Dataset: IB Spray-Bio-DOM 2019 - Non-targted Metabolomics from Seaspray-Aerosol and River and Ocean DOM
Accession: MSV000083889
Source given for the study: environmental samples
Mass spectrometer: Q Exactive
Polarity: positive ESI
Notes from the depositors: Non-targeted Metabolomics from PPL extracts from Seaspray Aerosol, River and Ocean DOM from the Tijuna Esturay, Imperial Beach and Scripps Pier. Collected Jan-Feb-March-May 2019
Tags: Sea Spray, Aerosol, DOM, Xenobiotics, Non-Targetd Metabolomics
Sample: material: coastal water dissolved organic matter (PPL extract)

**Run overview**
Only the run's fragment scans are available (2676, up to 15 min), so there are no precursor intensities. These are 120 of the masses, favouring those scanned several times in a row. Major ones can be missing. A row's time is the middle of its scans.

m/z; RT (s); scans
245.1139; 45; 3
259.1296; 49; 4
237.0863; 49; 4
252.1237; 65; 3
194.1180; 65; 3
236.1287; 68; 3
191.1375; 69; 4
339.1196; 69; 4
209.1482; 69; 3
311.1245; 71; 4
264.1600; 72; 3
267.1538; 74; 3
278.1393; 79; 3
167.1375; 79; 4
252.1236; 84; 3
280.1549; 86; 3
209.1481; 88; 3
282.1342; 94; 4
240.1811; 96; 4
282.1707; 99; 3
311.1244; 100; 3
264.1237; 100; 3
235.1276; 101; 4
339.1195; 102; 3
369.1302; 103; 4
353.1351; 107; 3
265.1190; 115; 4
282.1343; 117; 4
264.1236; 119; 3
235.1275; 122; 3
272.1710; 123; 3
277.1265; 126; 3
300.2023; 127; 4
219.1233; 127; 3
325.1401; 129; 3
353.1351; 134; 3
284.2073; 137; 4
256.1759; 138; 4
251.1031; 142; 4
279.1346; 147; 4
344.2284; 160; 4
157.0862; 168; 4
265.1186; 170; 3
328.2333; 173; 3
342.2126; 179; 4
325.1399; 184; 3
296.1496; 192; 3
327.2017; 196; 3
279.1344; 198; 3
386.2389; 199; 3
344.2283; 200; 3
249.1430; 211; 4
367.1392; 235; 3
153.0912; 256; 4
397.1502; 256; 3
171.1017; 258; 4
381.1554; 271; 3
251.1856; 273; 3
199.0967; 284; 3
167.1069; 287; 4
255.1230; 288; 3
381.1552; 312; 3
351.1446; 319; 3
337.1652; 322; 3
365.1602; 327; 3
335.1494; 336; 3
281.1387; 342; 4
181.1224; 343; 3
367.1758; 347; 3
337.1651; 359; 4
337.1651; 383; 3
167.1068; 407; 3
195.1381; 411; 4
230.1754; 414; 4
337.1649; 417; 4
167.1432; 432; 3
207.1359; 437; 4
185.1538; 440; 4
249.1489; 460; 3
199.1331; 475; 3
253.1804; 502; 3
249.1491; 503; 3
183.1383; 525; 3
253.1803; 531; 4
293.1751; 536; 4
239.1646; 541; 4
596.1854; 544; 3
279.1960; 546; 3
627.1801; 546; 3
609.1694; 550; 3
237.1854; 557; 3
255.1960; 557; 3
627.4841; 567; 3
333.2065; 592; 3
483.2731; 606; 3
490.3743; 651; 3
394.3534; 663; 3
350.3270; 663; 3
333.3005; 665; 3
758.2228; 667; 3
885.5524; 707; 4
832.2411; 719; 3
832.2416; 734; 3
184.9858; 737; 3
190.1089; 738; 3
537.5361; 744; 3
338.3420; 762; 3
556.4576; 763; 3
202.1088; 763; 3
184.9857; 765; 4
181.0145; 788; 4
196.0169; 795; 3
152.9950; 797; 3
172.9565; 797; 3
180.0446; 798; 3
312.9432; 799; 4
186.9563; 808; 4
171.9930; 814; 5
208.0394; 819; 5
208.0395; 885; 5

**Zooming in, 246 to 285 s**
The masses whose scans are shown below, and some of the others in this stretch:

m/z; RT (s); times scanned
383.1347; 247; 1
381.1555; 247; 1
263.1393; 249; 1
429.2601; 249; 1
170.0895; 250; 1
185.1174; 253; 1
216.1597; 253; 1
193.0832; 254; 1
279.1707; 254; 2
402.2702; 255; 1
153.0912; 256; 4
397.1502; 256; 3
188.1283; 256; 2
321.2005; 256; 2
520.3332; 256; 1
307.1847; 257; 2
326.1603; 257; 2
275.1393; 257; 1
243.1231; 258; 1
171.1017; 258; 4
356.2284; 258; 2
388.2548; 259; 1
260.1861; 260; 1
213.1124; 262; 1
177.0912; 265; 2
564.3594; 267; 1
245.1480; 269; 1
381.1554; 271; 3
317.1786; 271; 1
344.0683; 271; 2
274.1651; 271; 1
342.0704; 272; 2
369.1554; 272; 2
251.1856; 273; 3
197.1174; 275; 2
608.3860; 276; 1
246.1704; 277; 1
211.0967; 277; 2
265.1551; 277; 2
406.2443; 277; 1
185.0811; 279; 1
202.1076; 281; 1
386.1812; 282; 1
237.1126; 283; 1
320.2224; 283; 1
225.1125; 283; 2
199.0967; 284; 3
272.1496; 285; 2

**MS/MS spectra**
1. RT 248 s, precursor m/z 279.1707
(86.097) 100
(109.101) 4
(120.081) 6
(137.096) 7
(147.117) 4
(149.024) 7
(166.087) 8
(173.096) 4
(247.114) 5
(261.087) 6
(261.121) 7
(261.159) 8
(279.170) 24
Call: Tentatively H-Leu-Phe-OH, CC(C)CC(N)C(=O)NC(Cc1ccccc1)C(=O)O or a related isomer (C15H22N2O3, [M+H]+). Estimated probability 0.57. Class: Carboxylic acids and derivatives.
Peak assignments: 86.097 C5H12N+ | 109.101 C8H13+ | 120.081 C8H10N+ | 137.096 C9H13O+ | 147.117 C11H15+ | 149.024 C8H5O3+ | 166.087 C9H12NO2+ | 173.096 C12H13O+ | 261.159 C15H21N2O2+ (H2O lost) | 279.170 C15H23N2O3+ precursor
Ranked candidates for C15H22N2O3 [M+H]+: H-Leu-Phe-OH, CC(C)CC(N)C(=O)NC(Cc1ccccc1)C(=O)O 26% | H-Ile-Phe, CCC(C)C(N)C(=O)NC(Cc1ccccc1)C(=O)O 7% | something else 67%

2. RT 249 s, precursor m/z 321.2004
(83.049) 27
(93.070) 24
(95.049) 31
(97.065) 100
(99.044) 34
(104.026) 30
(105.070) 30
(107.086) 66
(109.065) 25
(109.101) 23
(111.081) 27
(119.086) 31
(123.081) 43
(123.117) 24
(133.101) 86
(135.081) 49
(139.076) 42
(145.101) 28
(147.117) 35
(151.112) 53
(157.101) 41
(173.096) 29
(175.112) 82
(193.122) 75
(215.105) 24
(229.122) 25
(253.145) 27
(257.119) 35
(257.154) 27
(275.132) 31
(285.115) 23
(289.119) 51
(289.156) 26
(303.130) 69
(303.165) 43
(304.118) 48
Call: Low-mass fragments fit 157.101 C12H13+, 151.112 C10H15O+, 147.117 C11H15+, 145.101 C11H13+, 135.081 C9H11O+, 133.101 C10H13+, 123.117 C9H15+, 119.086 C9H11+, 111.081 C7H11O+, 109.101 C8H13+, 109.065 C7H9O+, 107.086 C8H11+, 105.070 C8H9+, 99.044 C5H7O2+, 97.065 C6H9O+, 95.049 C6H7O+, 93.070 C7H9+, 83.049 C5H7O+. No confident formula. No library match.

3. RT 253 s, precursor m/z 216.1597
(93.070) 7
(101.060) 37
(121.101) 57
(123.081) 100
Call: C11H22NO3+; most likely C11H18O3 as [M+NH4]+. No structure assigned. Estimated probability 0.97.
Peak assignments: 93.070 C7H9+ | 101.060 C5H9O2+
Ranked candidates for C11H18O3 [M+NH4]+: undecane-2,5,10-trione, CC(=O)CCCCC(=O)CCC(C)=O 5% | undecane-2,6,10-trione, CC(=O)CCCC(=O)CCCC(C)=O 5% | 5-acetylnonane-2,8-dione, CC(=O)CCC(CCC(C)=O)C(C)=O 4% | something else 86%

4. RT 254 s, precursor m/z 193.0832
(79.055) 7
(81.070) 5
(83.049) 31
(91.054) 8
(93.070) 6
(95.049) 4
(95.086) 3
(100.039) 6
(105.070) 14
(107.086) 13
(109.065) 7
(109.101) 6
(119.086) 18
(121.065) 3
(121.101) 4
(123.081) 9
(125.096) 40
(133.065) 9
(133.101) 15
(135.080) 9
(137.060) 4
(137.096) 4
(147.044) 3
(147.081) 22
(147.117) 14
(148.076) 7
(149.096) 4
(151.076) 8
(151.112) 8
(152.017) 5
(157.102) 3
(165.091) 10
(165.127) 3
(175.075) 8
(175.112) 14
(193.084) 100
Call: C9H14NaO3+; most likely C9H14O3 as [M+Na]+. No structure assigned. Estimated probability 0.74.
Peak assignments: 79.055 C6H7+ | 81.070 C6H9+ | 83.049 C5H7O+ | 91.054 C7H7+ | 93.070 C7H9+ | 95.049 C6H7O+ (C3H7NaO2 lost) | 95.086 C7H11+ (C2H3NaO3 lost) | 105.070 C8H9+ | 107.086 C8H11+ (CH3NaO3 lost) | 109.065 C7H9O+ (C2H5NaO2 lost) | 109.101 C8H13+ (CHNaO3 lost) | 119.086 C9H11+ | 121.065 C8H9O+ | 125.096 C8H13O+ (CHNaO2 lost) | 133.065 C9H9O+ | 135.080 C9H11O+ | 137.060 C8H9O2+ | 151.076 C9H11O2+ | 193.084 C9H14NaO3+ precursor

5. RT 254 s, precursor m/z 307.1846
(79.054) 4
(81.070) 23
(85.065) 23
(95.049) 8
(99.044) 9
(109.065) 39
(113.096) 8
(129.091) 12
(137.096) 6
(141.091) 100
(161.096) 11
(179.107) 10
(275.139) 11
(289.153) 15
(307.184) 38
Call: Low-mass fragments fit 141.091 C8H13O2+, 137.096 C9H13O+, 129.091 C7H13O2+, 113.096 C7H13O+, 109.065 C7H9O+, 99.044 C5H7O2+, 95.049 C6H7O+, 85.065 C5H9O+, 81.070 C6H9+. No confident formula. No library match.

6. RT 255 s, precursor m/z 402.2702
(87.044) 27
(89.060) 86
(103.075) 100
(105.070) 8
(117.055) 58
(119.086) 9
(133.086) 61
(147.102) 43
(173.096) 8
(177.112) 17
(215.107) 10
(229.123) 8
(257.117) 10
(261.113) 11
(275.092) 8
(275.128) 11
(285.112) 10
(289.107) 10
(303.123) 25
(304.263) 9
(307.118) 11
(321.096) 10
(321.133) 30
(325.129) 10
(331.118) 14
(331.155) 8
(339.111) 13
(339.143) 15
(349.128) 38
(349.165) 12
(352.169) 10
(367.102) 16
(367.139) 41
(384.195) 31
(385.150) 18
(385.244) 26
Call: Tentatively COCCOCCOCCOCCOCCOCCOCCOCCO or a related isomer (C17H36O9, [M+NH4]+). Estimated probability 0.51. Class: Organooxygen compounds.
Peak assignments: 87.044 C4H7O2+ | 89.060 C4H9O2+ | 103.075 C5H11O2+ | 105.070 C8H9+ | 117.055 C5H9O3+ | 119.086 C9H11+ | 133.086 C6H13O3+ | 147.102 C7H15O3+ | 173.096 C12H13O+ | 177.112 C8H17O4+ | 215.107 C14H15O2+ | 385.244 C17H37O9+ (NH3 lost)
Ranked candidates for C17H36O9 [M+NH4]+: COCCOCCOCCOCCOCCOCCOCCOCCO 23% | something else 77%

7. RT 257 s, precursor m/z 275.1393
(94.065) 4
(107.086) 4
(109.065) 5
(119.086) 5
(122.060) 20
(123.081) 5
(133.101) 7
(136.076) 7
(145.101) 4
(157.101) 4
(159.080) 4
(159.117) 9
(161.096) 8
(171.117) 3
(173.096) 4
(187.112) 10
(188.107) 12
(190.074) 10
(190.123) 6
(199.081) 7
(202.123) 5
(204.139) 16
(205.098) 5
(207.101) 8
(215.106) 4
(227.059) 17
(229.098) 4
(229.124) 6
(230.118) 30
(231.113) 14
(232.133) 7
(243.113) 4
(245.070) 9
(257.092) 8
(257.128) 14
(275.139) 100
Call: Ion formula probably C15H19N2O3+. Estimated probability 0.75.
Peak assignments: 94.065 C6H8N+ | 107.086 C8H11+ | 109.065 C7H9O+ | 119.086 C9H11+ | 122.060 C7H8NO+ | 133.101 C10H13+ | 136.076 C8H10NO+ | 145.101 C11H13+ | 157.101 C12H13+ | 159.080 C11H11O+ | 159.117 C12H15+ | 161.096 C11H13O+ | 171.117 C13H15+ | 173.096 C12H13O+ | 187.112 C13H15O+ (C2H4N2O2 lost) | 188.107 C12H14NO+ (C3H5NO2 lost) | 190.074 C10H10N2O2+• | 190.123 C12H16NO+ (C3H3NO2 lost) | 202.123 C13H16NO+ (C2H3NO2 lost) | 204.139 C13H18NO+ (C2HNO2 lost) | 205.098 C11H13N2O2+ (C4H6O lost) | 207.101 C12H15O3+ (C3H4N2 lost) | 229.098 C13H13N2O2+ (C2H6O lost) | 230.118 C14H16NO2+ (CH3NO lost) | 231.113 C13H15N2O2+ (C2H4O lost) | 232.133 C14H18NO2+ (HNCO lost) | 243.113 C14H15N2O2+ (CH4O lost) | 257.128 C15H17N2O2+ (H2O lost) | 275.139 C15H19N2O3+ precursor

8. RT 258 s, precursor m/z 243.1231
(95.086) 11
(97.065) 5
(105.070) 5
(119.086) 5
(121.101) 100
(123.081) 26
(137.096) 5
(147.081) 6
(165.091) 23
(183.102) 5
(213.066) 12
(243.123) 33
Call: C12H19O5+; most likely C12H18O5 as [M+H]+. No structure assigned. Estimated probability 0.75.
Peak assignments: 95.086 C7H11+ | 97.065 C6H9O+ | 105.070 C8H9+ | 119.086 C9H11+ | 137.096 C9H13O+ | 147.081 C10H11O+ | 165.091 C10H13O2+ (C2H6O3 lost) | 183.102 C10H15O3+ (C2H4O2 lost) | 243.123 C12H19O5+ precursor

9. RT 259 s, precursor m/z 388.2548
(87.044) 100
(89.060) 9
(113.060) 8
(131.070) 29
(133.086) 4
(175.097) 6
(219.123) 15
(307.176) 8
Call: Tentatively Octaethylene glycol, OCCOCCOCCOCCOCCOCCOCCOCCO (C16H34O9, [M+NH4]+). Estimated probability 0.66. Class: Organooxygen compounds.
Peak assignments: 87.044 C4H7O2+ | 89.060 C4H9O2+ | 113.060 C6H9O2+ | 131.070 C6H11O3+ | 133.086 C6H13O3+ | 175.097 C8H15O4+ | 307.176 C14H27O7+
Ranked candidates for C16H34O9 [M+NH4]+: Octaethylene glycol, OCCOCCOCCOCCOCCOCCOCCOCCO 66% | something else 34%

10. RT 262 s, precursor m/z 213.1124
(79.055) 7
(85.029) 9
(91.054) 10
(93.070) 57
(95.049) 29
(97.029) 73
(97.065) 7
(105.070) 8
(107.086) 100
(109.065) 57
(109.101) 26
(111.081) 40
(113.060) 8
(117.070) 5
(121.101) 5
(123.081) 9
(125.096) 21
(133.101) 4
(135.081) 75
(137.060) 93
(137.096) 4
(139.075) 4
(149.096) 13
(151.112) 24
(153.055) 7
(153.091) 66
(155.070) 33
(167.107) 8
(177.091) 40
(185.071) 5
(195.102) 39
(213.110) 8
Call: Composition C11H17O4+; not identified further. Estimated probability 1.00.
Peak assignments: 79.055 C6H7+ | 85.029 C4H5O2+ | 91.054 C7H7+ | 93.070 C7H9+ | 95.049 C6H7O+ | 97.029 C5H5O2+ | 97.065 C6H9O+ | 105.070 C8H9+ | 107.086 C8H11+ | 109.065 C7H9O+ | 109.101 C8H13+ | 111.081 C7H11O+ | 113.060 C6H9O2+ | 117.070 C9H9+ | 125.096 C8H13O+ (C3H4O3 lost) | 133.101 C10H13+ (CH4O4 lost) | 135.081 C9H11O+ (C2H6O3 lost) | 137.060 C8H9O2+ (C3H8O2 lost) | 137.096 C9H13O+ (C2H4O3 lost) | 139.075 C8H11O2+ (C3H6O2 lost) | 149.096 C10H13O+ (CH2O2 + H2O lost) | 151.112 C10H15O+ (CH2O3 lost) | 153.055 C8H9O3+ (C3H8O lost) | 153.091 C9H13O2+ (C2H4O2 lost) | 155.070 C8H11O3+ (C3H6O lost) | 167.107 C10H15O2+ (CH2O2 lost) | 177.091 C11H13O2+ (2 H2O lost) | 195.102 C11H15O3+ (H2O lost) | 213.110 C11H17O4+ precursor

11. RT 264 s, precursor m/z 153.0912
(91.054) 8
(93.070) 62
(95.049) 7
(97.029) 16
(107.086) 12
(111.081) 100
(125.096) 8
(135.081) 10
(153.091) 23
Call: Composition C9H13O2+; not identified further. Estimated probability 1.00.
Peak assignments: 91.054 C7H7+ (C2H6O2 lost) | 93.070 C7H9+ (C2H4O2 lost) | 95.049 C6H7O+ (C3H6O lost) | 97.029 C5H5O2+ (C4H8 lost) | 107.086 C8H11+ (CH2O2 lost) | 111.081 C7H11O+ (C2H2O lost) | 125.096 C8H13O+ (CO lost) | 135.081 C9H11O+ (H2O lost) | 153.091 C9H13O2+ precursor

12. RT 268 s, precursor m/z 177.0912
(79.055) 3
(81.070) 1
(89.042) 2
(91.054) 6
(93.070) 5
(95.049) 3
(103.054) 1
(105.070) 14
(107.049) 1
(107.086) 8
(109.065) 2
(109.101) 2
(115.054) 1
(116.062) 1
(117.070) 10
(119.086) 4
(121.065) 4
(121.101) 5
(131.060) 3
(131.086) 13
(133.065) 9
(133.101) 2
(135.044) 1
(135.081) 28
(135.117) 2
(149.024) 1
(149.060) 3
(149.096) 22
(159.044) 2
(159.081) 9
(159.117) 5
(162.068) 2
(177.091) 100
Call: Composition C11H13O2+; not identified further. Estimated probability 1.00.
Peak assignments: 79.055 C6H7+ (C5H6O2 lost) | 81.070 C6H9+ (C5H4O2 lost) | 91.054 C7H7+ (C4H6O2 lost) | 93.070 C7H9+ (C4H4O2 lost) | 95.049 C6H7O+ (C5H6O lost) | 103.054 C8H7+ (C3H6O2 lost) | 105.070 C8H9+ (C3H4O2 lost) | 107.049 C7H7O+ (C4H6O lost) | 107.086 C8H11+ (C3H2O2 lost) | 109.065 C7H9O+ (C4H4O lost) | 115.054 C9H7+ (C2H6O2 lost) | 117.070 C9H9+ (C2H4O2 lost) | 119.086 C9H11+ (C2H2O2 lost) | 121.065 C8H9O+ (C3H4O lost) | 131.086 C10H11+ (CH2O2 lost) | 133.065 C9H9O+ (C2H4O lost) | 133.101 C10H13+ (CO2 lost) | 135.044 C8H7O2+ (C3H6 lost) | 135.081 C9H11O+ (C2H2O lost) | 149.060 C9H9O2+ (C2H4 lost) | 149.096 C10H13O+ (CO lost) | 159.081 C11H11O+ (H2O lost) | 177.091 C11H13O2+ precursor

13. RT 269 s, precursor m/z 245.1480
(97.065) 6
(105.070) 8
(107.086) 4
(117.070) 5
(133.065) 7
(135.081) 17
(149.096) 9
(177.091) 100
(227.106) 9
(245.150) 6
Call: Low-mass fragments fit 97.065 C6H9O+. No confident formula. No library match.

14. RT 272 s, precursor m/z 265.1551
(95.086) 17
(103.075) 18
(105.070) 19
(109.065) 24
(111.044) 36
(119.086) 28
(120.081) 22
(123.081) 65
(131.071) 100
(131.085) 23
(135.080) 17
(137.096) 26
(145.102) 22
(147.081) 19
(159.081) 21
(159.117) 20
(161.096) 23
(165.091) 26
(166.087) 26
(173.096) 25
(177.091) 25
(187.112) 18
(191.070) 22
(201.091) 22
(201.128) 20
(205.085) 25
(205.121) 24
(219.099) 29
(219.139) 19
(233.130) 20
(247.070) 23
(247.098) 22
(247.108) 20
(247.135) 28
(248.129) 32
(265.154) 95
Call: Ion formula probably C14H21N2O3+. Estimated probability 0.80.
Peak assignments: 95.086 C7H11+ | 103.075 C5H11O2+ | 105.070 C8H9+ | 109.065 C7H9O+ | 111.044 C6H7O2+ | 119.086 C9H11+ | 120.081 C8H10N+ | 131.071 C6H11O3+ | 131.085 C10H11+ | 135.080 C9H11O+ | 137.096 C9H13O+ | 145.102 C11H13+ | 147.081 C10H11O+ | 159.081 C11H11O+ | 159.117 C12H15+ | 161.096 C11H13O+ | 165.091 C10H13O2+ | 166.087 C9H12NO2+ (C5H9NO lost) | 173.096 C12H13O+ (C2H8N2O2 lost) | 177.091 C11H13O2+ (C3H8N2O lost) | 187.112 C13H15O+ (CH6N2O2 lost) | 191.070 C11H11O3+ (C3H10N2 lost) | 201.091 C13H13O2+ | 233.130 C13H17N2O2+ (CH4O lost) | 248.129 C14H18NO3+ (NH3 lost) | 265.154 C14H21N2O3+ precursor

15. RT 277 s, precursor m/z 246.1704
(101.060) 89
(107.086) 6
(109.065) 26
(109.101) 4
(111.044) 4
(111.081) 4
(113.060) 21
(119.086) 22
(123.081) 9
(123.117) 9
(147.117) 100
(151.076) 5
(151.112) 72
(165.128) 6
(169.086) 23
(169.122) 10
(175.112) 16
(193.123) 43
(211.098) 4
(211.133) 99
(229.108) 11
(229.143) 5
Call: Composition C12H24NO4+; not identified further. Estimated probability 1.00.
Peak assignments: 101.060 C5H9O2+ | 107.086 C8H11+ | 109.065 C7H9O+ | 109.101 C8H13+ | 111.044 C6H7O2+ | 111.081 C7H11O+ | 113.060 C6H9O2+ | 119.086 C9H11+ | 123.117 C9H15+ | 147.117 C11H15+ | 151.076 C9H11O2+ | 151.112 C10H15O+ | 165.128 C11H17O+ | 169.086 C9H13O3+ | 169.122 C10H17O2+ (C2H7NO2 lost) | 175.112 C12H15O+ | 193.123 C12H17O2+ (2 H2O + NH3 lost) | 211.133 C12H19O3+ (H2O + NH3 lost) | 229.143 C12H21O4+ (NH3 lost)

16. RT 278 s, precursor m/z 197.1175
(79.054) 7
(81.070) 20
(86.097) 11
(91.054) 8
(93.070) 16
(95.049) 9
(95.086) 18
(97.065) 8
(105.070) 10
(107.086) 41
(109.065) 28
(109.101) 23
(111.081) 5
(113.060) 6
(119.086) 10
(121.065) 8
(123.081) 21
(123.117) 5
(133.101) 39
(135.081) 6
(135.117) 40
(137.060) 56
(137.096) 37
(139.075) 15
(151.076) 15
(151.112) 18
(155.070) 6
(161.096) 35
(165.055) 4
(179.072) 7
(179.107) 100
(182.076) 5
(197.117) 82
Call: Mass differences fit H2O to 179.107, 2 H2O to 161.096, C2H4O2 to 137.096, CH2O2 + H2O to 133.101. Low-mass fragments fit 155.070 C8H11O3+, 151.112 C10H15O+, 151.076 C9H11O2+, 137.096 C9H13O+, 137.060 C8H9O2+, 135.117 C10H15+, 135.081 C9H11O+, 133.101 C10H13+, 123.117 C9H15+, 121.065 C8H9O+, 119.086 C9H11+, 113.060 C6H9O2+, 111.081 C7H11O+, 109.101 C8H13+, 109.065 C7H9O+, 107.086 C8H11+, 105.070 C8H9+, 97.065 C6H9O+, 95.086 C7H11+, 95.049 C6H7O+, 93.070 C7H9+, 91.054 C7H7+, 86.097 C5H12N+, 81.070 C6H9+, 79.054 C6H7+. No confident formula. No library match.

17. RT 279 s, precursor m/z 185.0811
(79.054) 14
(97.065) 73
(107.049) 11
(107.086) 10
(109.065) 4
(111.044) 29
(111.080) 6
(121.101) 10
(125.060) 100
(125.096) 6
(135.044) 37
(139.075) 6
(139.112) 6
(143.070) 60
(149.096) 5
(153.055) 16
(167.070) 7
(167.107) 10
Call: Composition C9H13O4+; not identified further. Estimated probability 1.00.
Peak assignments: 79.054 C6H7+ | 97.065 C6H9O+ (C3H4O3 lost) | 107.049 C7H7O+ (C2H6O3 lost) | 107.086 C8H11+ (CH2O4 lost) | 109.065 C7H9O+ (C2H4O3 lost) | 111.044 C6H7O2+ (C3H6O2 lost) | 111.080 C7H11O+ (C2H2O3 lost) | 125.060 C7H9O2+ (C2H4O2 lost) | 135.044 C8H7O2+ | 139.075 C8H11O2+ (CH2O2 lost) | 143.070 C7H11O3+ (C2H2O lost) | 153.055 C8H9O3+ (CH4O lost) | 167.070 C9H11O3+ (H2O lost)

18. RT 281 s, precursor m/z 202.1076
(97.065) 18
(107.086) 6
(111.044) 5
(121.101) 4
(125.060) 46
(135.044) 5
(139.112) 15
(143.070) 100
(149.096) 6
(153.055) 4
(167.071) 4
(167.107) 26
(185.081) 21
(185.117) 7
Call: Composition C9H16NO4+; not identified further. Estimated probability 1.00.
Peak assignments: 97.065 C6H9O+ | 107.086 C8H11+ (CH5NO4 lost) | 111.044 C6H7O2+ (C3H9NO2 lost) | 125.060 C7H9O2+ (C2H7NO2 lost) | 135.044 C8H7O2+ | 143.070 C7H11O3+ (C2H5NO lost) | 153.055 C8H9O3+ | 167.071 C9H11O3+ (H2O + NH3 lost) | 185.081 C9H13O4+ (NH3 lost)

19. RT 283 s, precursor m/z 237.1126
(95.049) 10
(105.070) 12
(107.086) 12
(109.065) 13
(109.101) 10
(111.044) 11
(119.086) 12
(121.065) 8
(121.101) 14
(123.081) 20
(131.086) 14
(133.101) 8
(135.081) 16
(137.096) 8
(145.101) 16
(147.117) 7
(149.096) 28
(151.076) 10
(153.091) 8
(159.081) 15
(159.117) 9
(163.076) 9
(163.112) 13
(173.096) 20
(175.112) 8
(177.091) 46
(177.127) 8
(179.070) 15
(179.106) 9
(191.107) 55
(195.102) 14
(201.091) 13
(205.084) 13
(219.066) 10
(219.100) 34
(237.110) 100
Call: Mass differences fit C2H2O to 195.102, CH2O2 to 191.107, C2H4O2 to 177.091, CH2O2 + H2O to 173.096. Low-mass fragments fit 163.112 C11H15O+, 159.117 C12H15+, 153.091 C9H13O2+, 149.096 C10H13O+, 147.117 C11H15+, 145.101 C11H13+, 137.096 C9H13O+, 135.081 C9H11O+, 133.101 C10H13+, 131.086 C10H11+, 121.065 C8H9O+, 119.086 C9H11+, 111.044 C6H7O2+, 109.101 C8H13+, 109.065 C7H9O+, 107.086 C8H11+, 105.070 C8H9+, 95.049 C6H7O+. No confident formula. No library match.

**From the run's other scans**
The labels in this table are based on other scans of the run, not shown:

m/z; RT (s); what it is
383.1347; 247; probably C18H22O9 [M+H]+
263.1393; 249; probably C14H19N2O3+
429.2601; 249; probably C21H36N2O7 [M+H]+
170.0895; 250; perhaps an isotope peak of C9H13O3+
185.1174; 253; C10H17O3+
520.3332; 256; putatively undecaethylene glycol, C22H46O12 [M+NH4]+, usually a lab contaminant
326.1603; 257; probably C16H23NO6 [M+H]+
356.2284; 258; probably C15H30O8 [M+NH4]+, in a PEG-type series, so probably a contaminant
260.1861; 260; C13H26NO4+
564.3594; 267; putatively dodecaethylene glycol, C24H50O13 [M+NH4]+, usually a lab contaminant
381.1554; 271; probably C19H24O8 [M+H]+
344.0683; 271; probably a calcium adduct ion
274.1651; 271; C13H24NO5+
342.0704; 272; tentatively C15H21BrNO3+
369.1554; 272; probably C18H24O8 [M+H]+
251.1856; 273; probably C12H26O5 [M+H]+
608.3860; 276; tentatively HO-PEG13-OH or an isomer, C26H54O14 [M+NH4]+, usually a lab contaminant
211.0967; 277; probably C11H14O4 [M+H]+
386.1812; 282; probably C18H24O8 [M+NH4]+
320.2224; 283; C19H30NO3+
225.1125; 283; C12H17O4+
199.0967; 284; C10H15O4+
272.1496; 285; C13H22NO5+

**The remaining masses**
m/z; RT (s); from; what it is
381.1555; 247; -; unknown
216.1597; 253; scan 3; probably C11H18O3 [M+NH4]+
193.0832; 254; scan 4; probably C9H14O3 [M+Na]+
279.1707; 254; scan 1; tentatively H-Leu-Phe-OH or an isomer, C15H22N2O3 [M+H]+
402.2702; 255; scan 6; tentatively COCCOCCOCCOCCOCCOCCOCCOCCO or an isomer, C17H36O9 [M+NH4]+, usually a lab contaminant
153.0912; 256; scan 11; C9H13O2+
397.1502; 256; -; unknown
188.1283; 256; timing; probably [M+NH4]+ of the molecule that gives 193.0832 (C9H14O3)
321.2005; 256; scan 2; unknown
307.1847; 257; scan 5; unknown
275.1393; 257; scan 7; tentatively C15H19N2O3+
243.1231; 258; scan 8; probably C12H18O5 [M+H]+
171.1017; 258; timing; probably [M+H]+ of the molecule that gives 193.0832 (C9H14O3)
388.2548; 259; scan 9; tentatively Octaethylene glycol, C16H34O9 [M+NH4]+, usually a lab contaminant
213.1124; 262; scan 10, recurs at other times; C11H17O4+ (perhaps background, or a peak's tail)
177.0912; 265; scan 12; C11H13O2+
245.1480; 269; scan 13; unknown
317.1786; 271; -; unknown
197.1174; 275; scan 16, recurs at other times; unknown (perhaps background, or a peak's tail)
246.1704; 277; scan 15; C12H24NO4+
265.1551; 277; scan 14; tentatively C14H21N2O3+
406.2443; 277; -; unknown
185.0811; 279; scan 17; C9H13O4+
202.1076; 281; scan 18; C9H16NO4+
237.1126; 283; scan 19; unknown

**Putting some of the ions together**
- At 254 s, 3 masses probably come from one molecule, C9H14O3: 193.0832 [M+Na]+, 171.1017 [M+H]+ and 188.1283 [M+NH4]+.